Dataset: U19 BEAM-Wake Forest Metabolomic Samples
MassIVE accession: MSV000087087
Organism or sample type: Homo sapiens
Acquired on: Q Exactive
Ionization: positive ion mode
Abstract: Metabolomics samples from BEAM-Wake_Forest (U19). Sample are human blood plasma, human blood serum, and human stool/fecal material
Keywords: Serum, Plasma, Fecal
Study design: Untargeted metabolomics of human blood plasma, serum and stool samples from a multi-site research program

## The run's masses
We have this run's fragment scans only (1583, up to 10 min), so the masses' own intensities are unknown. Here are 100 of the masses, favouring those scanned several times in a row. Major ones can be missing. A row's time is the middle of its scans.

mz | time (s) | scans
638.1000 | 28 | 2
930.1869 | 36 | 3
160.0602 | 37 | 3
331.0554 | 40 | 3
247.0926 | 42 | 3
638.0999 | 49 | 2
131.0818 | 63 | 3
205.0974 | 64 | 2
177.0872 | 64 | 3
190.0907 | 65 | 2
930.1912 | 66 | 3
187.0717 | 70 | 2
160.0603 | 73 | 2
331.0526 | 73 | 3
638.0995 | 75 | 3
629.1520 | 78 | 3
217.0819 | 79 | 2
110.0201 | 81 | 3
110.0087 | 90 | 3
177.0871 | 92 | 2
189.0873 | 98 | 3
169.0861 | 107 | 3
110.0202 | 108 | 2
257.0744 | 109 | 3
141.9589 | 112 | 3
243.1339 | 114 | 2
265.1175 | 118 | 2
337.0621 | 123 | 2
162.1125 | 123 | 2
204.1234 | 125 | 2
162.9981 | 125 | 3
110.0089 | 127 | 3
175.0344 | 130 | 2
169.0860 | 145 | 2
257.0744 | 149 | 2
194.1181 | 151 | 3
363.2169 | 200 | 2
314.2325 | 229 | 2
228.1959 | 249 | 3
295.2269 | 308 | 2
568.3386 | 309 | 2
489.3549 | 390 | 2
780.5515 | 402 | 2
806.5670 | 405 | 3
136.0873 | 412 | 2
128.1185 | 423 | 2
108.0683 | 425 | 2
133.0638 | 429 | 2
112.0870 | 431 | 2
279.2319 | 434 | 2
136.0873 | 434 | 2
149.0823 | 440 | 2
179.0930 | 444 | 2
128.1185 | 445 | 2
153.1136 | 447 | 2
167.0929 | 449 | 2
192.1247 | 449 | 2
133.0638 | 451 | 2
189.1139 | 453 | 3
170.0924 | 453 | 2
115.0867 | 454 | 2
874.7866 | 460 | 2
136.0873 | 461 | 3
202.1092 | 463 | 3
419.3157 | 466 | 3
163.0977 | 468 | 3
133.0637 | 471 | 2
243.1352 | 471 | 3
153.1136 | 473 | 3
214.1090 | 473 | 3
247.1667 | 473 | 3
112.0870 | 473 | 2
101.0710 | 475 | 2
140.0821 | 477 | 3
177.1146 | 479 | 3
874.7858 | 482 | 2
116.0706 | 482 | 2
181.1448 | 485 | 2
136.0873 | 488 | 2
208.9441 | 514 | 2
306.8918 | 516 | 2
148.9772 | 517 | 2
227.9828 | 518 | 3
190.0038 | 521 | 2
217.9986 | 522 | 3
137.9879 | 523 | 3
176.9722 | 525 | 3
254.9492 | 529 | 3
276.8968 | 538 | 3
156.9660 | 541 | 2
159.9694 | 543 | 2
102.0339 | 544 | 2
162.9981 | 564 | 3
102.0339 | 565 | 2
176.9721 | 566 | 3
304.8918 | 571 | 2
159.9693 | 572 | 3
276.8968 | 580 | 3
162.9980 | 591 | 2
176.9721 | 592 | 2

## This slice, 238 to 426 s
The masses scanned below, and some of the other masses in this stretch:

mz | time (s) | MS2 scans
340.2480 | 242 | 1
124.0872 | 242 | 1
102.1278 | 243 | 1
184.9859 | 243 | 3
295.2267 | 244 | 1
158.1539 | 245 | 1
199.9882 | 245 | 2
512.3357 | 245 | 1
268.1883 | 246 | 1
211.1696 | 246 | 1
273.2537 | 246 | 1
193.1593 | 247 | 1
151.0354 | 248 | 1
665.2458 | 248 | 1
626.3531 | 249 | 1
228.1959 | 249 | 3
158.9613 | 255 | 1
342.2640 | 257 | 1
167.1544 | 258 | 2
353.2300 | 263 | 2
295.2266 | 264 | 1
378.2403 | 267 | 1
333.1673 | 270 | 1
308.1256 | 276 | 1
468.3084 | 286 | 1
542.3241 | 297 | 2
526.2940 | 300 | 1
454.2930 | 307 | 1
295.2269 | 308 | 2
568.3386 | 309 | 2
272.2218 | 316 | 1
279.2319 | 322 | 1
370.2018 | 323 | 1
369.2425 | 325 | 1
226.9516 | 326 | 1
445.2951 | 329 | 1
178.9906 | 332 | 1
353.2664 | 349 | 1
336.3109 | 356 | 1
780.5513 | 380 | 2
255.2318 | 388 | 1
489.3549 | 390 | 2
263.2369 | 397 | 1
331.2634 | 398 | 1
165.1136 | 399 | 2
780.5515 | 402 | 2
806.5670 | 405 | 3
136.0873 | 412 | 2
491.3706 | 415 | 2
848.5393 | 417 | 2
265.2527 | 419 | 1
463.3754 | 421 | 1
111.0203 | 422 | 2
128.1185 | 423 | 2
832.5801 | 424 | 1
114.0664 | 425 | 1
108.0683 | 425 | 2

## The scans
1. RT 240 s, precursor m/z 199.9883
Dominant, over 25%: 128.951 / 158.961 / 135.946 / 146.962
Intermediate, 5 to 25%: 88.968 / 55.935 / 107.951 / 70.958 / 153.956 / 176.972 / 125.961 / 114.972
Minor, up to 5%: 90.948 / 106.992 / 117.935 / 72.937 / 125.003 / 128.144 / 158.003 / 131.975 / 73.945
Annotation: Likely inorganic or metal-containing ion. (p = 0.80)

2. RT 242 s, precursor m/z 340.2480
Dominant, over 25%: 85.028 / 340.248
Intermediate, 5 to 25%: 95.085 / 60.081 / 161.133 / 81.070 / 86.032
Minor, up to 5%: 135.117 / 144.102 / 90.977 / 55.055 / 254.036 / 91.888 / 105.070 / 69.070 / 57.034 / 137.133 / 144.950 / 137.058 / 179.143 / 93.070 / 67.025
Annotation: Likely the lipid CAR 12:2 (C19H33NO4, [M+H]+). (p = 0.79).
Peak formulas, by exact mass: 340.248: C19H34NO4+ precursor | 161.133: C12H17+ | 135.117: C10H15+ | 95.085: C7H11+ | 85.028: C4H5O2+ | 81.070: C6H9+ | 60.081: C3H10N+

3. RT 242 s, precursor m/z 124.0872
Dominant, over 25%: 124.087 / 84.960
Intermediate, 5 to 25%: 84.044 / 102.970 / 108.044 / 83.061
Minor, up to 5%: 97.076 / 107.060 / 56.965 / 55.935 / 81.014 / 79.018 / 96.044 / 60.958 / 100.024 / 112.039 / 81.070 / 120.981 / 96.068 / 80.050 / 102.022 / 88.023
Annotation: Best ion formula, uncertain: C6H10N3+. May be an in-source fragment.

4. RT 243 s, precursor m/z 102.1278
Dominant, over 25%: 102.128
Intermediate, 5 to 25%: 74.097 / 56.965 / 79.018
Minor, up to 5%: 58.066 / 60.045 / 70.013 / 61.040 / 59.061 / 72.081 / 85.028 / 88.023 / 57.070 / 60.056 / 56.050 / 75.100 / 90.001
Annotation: Ion C6H16N+, likely [M+H]+ of C6H15N; structure open.

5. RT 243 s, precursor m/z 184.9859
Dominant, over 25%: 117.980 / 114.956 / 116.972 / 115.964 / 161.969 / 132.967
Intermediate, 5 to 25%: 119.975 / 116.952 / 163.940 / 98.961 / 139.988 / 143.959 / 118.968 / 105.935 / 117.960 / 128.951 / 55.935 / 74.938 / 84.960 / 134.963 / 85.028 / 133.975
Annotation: Likely inorganic or metal-containing ion. This scan alone may not settle the call. (p = 0.78)

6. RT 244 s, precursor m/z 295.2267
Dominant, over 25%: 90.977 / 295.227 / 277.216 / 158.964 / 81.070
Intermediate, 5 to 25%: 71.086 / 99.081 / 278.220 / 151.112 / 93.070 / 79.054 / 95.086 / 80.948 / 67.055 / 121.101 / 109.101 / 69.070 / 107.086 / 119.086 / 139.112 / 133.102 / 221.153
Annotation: Ion C18H31O3+, likely [M+H]+ of C18H30O3; structure open. (p = 0.81).
Peak formulas, by exact mass: 295.227: C18H31O3+ precursor | 277.216: C18H29O2+ (H2O lost) | 221.153: C14H21O2+ (C4H10O lost) | 151.112: C10H15O+ | 139.112: C9H15O+ | 133.102: C10H13+ | 121.101: C9H13+ | 119.086: C9H11+ | 109.101: C8H13+ | 107.086: C8H11+ | 99.081: C6H11O+ | 95.086: C7H11+ | 93.070: C7H9+ | 81.070: C6H9+ | 79.054: C6H7+ | 71.086: C5H11+ | 69.070: C5H9+ | 67.055: C5H7+

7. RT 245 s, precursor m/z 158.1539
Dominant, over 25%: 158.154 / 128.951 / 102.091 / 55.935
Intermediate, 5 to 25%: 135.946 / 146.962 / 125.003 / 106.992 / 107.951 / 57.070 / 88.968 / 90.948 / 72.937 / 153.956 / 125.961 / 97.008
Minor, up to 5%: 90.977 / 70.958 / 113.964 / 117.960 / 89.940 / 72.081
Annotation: Ion C9H20NO+, likely [M+H]+ of C9H19NO; structure open. Some main peaks are unassigned, so the spectrum may be mixed.

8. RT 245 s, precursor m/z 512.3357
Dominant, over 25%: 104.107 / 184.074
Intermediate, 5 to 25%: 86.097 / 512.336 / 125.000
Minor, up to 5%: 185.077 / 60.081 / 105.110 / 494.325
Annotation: Tentatively the lipid LPC 16:0;O (C24H50NO8P, [M+H]+). (p = 0.99).
Peak formulas, by exact mass: 512.336: C24H51NO8P+ precursor | 184.074: C5H15NO4P+ | 125.000: C2H6O4P+ | 104.107: C5H14NO+ | 86.097: C5H12N+ | 60.081: C3H10N+

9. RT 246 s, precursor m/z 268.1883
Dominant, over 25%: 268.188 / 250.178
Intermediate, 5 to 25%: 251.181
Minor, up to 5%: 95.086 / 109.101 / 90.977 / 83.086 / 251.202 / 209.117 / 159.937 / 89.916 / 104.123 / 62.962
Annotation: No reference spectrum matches. No confident formula. Precursor loses H2O to 250.178. Small ions: 83.086 C6H11+.

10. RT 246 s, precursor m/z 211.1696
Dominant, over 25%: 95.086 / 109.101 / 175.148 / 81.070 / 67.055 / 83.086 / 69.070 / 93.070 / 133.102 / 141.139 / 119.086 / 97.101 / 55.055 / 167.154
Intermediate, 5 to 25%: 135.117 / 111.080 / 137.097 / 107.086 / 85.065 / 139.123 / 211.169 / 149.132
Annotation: Likely the lipid FA 13:1;O (C13H24O3, [M+H-H2O]+). (p = 0.72).
Peak formulas, by exact mass: 211.169: C13H23O2+ precursor | 175.148: C13H19+ (2 H2O lost) | 149.132: C11H17+ (C2H6O2 lost) | 137.097: C9H13O+ (C4H10O lost) | 135.117: C10H15+ (C3H8O2 lost) | 133.102: C10H13+ | 111.080: C7H11O+ | 109.101: C8H13+ | 107.086: C8H11+ | 97.101: C7H13+ | 95.086: C7H11+ | 93.070: C7H9+ | 85.065: C5H9O+ | 83.086: C6H11+ | 81.070: C6H9+ | 69.070: C5H9+ | 67.055: C5H7+ | 55.055: C4H7+

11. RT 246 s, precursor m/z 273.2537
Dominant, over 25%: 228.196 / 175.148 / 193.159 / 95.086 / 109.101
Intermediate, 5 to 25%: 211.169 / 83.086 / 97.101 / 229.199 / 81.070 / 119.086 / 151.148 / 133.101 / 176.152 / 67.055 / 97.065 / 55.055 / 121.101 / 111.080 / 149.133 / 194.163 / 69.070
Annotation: Best ion formula, uncertain: C15H33N2O2+. The call may need more than this one scan. (p = 0.80).
Peak formulas, by exact mass: 228.196: C13H26NO2+ (C2H7N lost) | 149.133: C11H17+ | 133.101: C10H13+ | 121.101: C9H13+ | 119.086: C9H11+ | 111.080: C7H11O+ | 109.101: C8H13+ | 97.101: C7H13+ | 97.065: C6H9O+ | 95.086: C7H11+ | 83.086: C6H11+ | 81.070: C6H9+ | 69.070: C5H9+ | 67.055: C5H7+ | 55.055: C4H7+

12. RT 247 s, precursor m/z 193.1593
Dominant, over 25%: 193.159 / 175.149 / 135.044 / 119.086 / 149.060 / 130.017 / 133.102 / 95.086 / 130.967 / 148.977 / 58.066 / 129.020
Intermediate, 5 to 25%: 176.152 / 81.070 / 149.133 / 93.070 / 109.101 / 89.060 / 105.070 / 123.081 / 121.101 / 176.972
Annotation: Appears at about the same time as scan 10, and together they fit one molecule, C13H24O3, as [M+H-H2O]+ there and [M+H-2H2O]+ here. The ion is then C13H21O+.

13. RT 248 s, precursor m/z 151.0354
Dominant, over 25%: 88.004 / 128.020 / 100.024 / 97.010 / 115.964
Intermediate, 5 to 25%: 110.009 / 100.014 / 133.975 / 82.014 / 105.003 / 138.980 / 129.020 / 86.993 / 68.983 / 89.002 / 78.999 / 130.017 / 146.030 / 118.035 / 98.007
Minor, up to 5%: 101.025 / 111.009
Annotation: Likely magnesium adduct ion: MgC5H7N2O2+. This scan alone may not settle the call. (p = 0.77)

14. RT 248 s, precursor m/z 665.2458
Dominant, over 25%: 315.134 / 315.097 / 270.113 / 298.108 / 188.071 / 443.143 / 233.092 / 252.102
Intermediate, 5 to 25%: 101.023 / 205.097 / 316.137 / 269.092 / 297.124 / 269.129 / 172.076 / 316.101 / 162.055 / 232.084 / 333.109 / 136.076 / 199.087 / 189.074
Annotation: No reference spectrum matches. No confident formula. Small ions: 136.076 C8H10NO+, 101.023 C4H5O3+.

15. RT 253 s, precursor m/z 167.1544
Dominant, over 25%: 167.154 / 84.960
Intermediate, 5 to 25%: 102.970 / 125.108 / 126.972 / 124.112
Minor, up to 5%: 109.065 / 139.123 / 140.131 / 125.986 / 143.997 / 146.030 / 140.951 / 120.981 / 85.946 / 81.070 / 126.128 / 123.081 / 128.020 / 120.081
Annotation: Best ion formula, uncertain: C10H19N2+. The call may need more than this one scan.

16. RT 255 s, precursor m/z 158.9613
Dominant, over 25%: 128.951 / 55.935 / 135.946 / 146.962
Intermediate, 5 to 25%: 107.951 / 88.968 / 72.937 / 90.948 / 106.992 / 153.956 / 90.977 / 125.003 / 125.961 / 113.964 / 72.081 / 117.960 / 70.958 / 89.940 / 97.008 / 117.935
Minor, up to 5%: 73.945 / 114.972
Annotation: Likely salt cluster ion. (p = 0.80)

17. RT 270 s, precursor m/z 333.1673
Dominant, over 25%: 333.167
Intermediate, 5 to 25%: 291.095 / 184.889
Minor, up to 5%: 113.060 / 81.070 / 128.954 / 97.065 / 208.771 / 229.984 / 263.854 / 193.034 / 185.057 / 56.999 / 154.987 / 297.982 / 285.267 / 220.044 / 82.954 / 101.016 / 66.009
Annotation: Best ion formula, uncertain: C17H26NaO5+. Another ion of the same compound would help confirm this.

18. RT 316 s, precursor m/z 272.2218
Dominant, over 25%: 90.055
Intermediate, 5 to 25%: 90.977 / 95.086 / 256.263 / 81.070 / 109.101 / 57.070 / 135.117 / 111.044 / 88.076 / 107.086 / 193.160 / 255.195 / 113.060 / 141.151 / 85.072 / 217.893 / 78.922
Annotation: Ion formula C15H30NO3+; adduct and structure open. (p = 0.99).
Candidates for C15H29NO3 [M+H]+, with the chance of each: 2-(dodecanoylamino)propanoic acid, CCCCCCCCCCCC(=O)NC(C)C(=O)O, p=0.11 | N-Dodecanoyl-N-methylglycine, CCCCCCCCCCCC(=O)N(C)CC(=O)O, p=0.08 | other, p=0.81
Peak formulas, by exact mass: 255.195: C15H27O3+ (NH3 lost) | 135.117: C10H15+ | 113.060: C6H9O2+ | 111.044: C6H7O2+ | 109.101: C8H13+ | 107.086: C8H11+ | 95.086: C7H11+ | 90.055: C3H8NO2+ | 88.076: C4H10NO+ | 81.070: C6H9+ | 57.070: C4H9+

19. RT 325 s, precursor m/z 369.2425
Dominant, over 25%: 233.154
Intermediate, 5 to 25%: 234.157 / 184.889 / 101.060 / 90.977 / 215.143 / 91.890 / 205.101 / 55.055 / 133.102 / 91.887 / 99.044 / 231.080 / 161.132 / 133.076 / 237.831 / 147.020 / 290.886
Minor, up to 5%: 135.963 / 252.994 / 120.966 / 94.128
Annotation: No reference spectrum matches. Candidate ion formulas, none certain: C24H33O3+, score 0.67. Under C24H33O3+: peaks explained: 233.154 C15H21O2+, 215.143 C15H19O+, 161.132 C12H17+, 133.102 C10H13+, 101.060 C5H9O2+, 99.044 C5H7O2+, 55.055 C4H7+.

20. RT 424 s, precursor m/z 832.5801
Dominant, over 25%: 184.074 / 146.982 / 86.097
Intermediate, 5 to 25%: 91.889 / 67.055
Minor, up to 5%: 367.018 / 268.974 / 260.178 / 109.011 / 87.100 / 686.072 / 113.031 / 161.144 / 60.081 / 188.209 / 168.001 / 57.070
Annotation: Best ion formula, uncertain: C46H84NNaO8P+. (p = 0.81).
Peak formulas, by exact mass: 146.982: C2H5NaO4P+ | 86.097: C5H12N+ | 67.055: C5H7+

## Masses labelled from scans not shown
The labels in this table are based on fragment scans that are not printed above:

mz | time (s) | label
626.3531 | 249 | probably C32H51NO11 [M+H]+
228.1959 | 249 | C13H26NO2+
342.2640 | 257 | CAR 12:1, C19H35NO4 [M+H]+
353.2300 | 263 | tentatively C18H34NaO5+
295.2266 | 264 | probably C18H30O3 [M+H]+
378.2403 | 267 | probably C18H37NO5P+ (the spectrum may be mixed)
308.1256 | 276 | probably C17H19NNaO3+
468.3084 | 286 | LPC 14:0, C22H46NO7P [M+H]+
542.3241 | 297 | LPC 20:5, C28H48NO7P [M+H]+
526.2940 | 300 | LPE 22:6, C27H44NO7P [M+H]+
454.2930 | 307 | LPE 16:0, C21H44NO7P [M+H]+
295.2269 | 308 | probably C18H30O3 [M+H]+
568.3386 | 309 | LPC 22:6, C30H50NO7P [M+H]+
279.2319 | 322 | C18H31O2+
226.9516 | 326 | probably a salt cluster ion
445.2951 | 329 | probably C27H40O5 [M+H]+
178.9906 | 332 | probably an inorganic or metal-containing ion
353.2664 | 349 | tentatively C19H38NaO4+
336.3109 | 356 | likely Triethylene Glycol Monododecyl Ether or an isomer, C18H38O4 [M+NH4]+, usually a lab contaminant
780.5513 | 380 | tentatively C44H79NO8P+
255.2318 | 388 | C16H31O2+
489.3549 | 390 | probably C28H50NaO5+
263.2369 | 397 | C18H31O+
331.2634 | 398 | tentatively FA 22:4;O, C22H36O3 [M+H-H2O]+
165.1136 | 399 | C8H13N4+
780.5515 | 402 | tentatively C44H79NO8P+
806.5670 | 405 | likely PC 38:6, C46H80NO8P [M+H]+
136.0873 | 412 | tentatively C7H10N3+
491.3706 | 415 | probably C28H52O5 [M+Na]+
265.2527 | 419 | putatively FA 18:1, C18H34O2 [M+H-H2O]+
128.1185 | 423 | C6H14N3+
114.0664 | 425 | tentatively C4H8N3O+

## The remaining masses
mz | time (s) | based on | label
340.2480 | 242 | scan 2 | likely CAR 12:2, C19H33NO4 [M+H]+
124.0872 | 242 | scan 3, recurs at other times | tentatively C6H10N3+ (perhaps background, or a peak's tail)
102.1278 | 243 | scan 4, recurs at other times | probably C6H15N [M+H]+ (perhaps background, or a peak's tail)
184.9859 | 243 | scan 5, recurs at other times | probably an inorganic or metal-containing ion (perhaps background, or a peak's tail)
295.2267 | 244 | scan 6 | probably C18H30O3 [M+H]+
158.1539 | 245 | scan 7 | probably C9H19NO [M+H]+ (the spectrum may be mixed)
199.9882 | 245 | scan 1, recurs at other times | probably an inorganic or metal-containing ion (perhaps background, or a peak's tail)
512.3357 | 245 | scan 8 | tentatively LPC 16:0;O, C24H50NO8P [M+H]+
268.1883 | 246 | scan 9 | no label
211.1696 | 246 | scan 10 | likely FA 13:1;O, C13H24O3 [M+H-H2O]+
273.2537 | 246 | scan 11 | tentatively C15H33N2O2+
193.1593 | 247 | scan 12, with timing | probably [M+H-2H2O]+ of the molecule that gives 211.1696 (likely FA 13:1;O)
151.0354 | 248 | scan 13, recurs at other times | probably a magnesium adduct ion (perhaps background, or a peak's tail)
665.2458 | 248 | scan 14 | no label
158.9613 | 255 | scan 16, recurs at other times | probably a salt cluster ion (perhaps background, or a peak's tail)
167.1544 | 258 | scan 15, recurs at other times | tentatively C10H19N2+ (perhaps background, or a peak's tail)
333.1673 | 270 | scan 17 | tentatively C17H26NaO5+
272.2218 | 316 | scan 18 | C15H30NO3+
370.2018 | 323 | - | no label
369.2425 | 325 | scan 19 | no label
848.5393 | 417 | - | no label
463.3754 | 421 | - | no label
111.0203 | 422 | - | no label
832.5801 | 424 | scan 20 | tentatively C46H84NNaO8P+
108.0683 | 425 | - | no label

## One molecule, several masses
- At 246 s, 2 masses probably come from one molecule, likely FA 13:1;O (C13H24O3): 211.1696 [M+H-H2O]+ and 193.1593 [M+H-2H2O]+.